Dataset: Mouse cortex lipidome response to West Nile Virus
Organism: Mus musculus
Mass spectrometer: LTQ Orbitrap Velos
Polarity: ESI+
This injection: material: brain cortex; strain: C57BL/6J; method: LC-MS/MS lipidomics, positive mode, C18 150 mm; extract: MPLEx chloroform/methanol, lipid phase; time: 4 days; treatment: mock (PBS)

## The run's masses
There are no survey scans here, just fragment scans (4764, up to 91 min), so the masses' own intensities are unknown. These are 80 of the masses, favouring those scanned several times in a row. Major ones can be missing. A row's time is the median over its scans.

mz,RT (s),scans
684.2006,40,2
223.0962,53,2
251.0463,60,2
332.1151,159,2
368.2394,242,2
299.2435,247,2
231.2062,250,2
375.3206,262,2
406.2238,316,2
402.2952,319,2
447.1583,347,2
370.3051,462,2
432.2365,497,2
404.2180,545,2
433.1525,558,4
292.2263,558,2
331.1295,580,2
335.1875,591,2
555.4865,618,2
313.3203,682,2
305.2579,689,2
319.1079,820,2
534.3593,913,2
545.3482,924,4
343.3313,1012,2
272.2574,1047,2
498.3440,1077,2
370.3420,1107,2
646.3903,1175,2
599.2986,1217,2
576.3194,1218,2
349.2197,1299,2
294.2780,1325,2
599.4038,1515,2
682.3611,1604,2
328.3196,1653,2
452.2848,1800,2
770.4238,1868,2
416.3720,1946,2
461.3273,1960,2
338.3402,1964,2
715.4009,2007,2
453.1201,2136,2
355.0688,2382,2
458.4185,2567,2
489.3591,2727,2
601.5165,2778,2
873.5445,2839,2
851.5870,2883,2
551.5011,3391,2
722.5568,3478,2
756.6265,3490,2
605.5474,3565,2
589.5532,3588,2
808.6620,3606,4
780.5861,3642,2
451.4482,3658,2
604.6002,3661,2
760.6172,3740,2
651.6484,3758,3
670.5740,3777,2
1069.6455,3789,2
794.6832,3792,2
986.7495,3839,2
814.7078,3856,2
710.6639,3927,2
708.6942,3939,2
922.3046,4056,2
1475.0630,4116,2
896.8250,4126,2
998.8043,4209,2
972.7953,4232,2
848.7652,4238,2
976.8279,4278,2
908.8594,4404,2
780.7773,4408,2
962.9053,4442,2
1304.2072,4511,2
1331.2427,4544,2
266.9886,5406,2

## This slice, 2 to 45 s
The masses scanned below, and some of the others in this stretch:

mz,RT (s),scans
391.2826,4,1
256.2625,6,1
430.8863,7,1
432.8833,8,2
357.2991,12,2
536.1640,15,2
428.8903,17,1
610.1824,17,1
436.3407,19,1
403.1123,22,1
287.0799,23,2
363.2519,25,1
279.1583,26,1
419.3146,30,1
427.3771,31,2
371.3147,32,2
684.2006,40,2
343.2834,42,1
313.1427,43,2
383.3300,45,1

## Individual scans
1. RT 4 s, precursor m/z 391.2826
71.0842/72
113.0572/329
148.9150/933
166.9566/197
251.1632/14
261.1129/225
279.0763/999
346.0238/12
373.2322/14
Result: Ion formula probably C24H39O4+. A better scan would help confirm this. Much of the strong signal is not assigned to this ion.

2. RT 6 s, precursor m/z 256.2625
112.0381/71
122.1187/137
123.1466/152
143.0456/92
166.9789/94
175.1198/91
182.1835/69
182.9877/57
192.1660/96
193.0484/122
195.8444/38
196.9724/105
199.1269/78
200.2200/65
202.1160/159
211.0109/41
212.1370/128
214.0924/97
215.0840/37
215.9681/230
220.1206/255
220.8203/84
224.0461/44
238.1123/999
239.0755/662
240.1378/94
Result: Ion formula probably C16H34NO+.

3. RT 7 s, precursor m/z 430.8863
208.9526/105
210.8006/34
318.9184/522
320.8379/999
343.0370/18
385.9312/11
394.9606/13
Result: Likely inorganic or metal-containing ion.

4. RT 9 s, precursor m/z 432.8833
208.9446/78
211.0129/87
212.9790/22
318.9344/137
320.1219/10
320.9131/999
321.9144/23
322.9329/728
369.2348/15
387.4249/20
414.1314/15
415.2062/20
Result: Likely inorganic or metal-containing ion.

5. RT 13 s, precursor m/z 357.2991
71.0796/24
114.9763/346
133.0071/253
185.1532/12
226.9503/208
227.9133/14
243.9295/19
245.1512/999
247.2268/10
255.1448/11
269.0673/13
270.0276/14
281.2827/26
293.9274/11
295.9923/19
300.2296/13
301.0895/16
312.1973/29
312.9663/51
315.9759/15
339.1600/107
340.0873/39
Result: The ion is C21H41O4+. A better scan would help confirm this. Much of the strong signal is not assigned to this ion.

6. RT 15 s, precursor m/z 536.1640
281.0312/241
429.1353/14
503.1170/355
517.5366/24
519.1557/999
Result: Likely siloxane background ion. A better scan would help confirm this.

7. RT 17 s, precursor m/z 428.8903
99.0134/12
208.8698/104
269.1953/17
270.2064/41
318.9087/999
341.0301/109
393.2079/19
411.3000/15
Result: The ion is C9H16Cl6O4P+. A better scan would help confirm this. Much of the strong signal is not assigned to this ion.

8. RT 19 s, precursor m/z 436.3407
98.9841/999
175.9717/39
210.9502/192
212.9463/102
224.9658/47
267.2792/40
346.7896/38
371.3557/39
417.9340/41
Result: Ion formula probably C26H46NO4+. A better scan would help confirm this. Much of the strong signal is not assigned to this ion.

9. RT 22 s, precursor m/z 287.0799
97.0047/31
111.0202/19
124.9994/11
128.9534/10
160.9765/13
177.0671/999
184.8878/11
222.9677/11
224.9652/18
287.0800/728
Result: Ion formula probably C9H21O6P2+.
Assigned peaks:
177.0671: C7H14O3P+ (C2H7O3P lost)
287.0800: C9H21O6P2+ (precursor)
Candidates for C9H20O6P2 [M+H]+, with the chance of each:
CCC1(COP(C)(=O)OC)COP(C)(=O)OC1: 0.29
something else: 0.71

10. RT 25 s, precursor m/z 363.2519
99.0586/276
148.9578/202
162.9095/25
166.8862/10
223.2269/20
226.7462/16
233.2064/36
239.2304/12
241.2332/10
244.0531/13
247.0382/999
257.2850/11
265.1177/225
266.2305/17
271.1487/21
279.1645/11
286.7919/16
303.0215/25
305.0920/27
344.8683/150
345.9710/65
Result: Ion formula probably C22H35O4+. A better scan would help confirm this. Much of the strong signal is not assigned to this ion.

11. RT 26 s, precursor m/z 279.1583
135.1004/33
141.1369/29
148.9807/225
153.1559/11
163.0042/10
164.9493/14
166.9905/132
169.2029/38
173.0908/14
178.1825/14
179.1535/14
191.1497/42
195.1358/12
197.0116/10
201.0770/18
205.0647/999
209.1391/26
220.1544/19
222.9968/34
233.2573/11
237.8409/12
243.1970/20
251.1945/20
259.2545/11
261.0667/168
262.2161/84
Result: The ion is C16H23O4+. A better scan would help confirm this. Much of the strong signal is not assigned to this ion.

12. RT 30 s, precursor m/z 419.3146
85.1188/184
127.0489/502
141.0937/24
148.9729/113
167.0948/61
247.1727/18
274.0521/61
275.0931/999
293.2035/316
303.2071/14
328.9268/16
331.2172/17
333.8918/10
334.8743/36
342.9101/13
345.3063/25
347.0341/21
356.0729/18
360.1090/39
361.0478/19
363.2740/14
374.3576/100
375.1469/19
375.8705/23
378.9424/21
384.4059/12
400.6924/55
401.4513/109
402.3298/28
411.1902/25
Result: Ion formula probably C26H43O4+. A better scan would help confirm this. Much of the strong signal is not assigned to this ion.

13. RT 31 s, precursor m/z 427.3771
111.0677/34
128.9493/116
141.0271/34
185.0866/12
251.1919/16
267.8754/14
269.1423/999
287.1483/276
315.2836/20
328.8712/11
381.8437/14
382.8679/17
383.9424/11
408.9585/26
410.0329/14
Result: The ion is C26H51O4+. A better scan would help confirm this. Much of the strong signal is not assigned to this ion.

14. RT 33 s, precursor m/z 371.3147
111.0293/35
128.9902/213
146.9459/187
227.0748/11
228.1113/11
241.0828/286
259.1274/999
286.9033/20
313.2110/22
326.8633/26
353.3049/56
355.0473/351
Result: The ion is C22H43O4+. A better scan would help confirm this. Much of the strong signal is not assigned to this ion.

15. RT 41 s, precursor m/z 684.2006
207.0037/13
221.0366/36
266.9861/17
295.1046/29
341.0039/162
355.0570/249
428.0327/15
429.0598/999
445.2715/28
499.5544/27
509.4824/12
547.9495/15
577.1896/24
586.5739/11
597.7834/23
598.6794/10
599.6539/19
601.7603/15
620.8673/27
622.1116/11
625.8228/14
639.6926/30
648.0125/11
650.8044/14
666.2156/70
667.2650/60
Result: Likely siloxane background ion. A better scan would help confirm this.

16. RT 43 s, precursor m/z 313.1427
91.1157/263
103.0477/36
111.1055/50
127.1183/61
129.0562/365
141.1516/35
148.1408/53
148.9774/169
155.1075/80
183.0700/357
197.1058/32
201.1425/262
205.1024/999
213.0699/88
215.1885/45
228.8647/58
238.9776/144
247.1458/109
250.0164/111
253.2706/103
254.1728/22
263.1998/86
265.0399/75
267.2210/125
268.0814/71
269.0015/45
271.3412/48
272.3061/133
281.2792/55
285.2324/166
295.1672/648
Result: Ion formula probably C19H21O4+. A better scan would help confirm this.

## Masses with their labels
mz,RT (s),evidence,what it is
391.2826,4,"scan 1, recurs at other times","tentatively C24H39O4+ (the spectrum may be mixed) (perhaps background, or a peak's tail)"
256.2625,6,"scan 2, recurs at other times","tentatively C16H34NO+ (perhaps background, or a peak's tail)"
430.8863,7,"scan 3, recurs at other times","probably an inorganic or metal-containing ion (perhaps background, or a peak's tail)"
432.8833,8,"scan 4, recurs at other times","probably an inorganic or metal-containing ion (perhaps background, or a peak's tail)"
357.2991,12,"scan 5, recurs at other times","probably C21H41O4+ (the spectrum may be mixed) (perhaps background, or a peak's tail)"
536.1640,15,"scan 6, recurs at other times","probably a siloxane background ion (perhaps background, or a peak's tail)"
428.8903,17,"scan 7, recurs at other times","probably C9H16Cl6O4P+ (the spectrum may be mixed) (perhaps background, or a peak's tail)"
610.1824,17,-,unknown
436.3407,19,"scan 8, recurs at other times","tentatively C26H46NO4+ (the spectrum may be mixed) (perhaps background, or a peak's tail)"
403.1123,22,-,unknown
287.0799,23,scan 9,tentatively C9H21O6P2+
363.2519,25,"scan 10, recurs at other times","tentatively C22H35O4+ (the spectrum may be mixed) (perhaps background, or a peak's tail)"
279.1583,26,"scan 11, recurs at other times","probably C16H23O4+ (the spectrum may be mixed) (perhaps background, or a peak's tail)"
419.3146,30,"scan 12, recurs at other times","tentatively C26H43O4+ (the spectrum may be mixed) (perhaps background, or a peak's tail)"
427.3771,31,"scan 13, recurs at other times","probably C26H51O4+ (the spectrum may be mixed) (perhaps background, or a peak's tail)"
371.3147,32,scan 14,probably C22H43O4+ (the spectrum may be mixed)
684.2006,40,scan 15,probably a siloxane background ion
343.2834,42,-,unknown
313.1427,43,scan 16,tentatively C19H21O4+
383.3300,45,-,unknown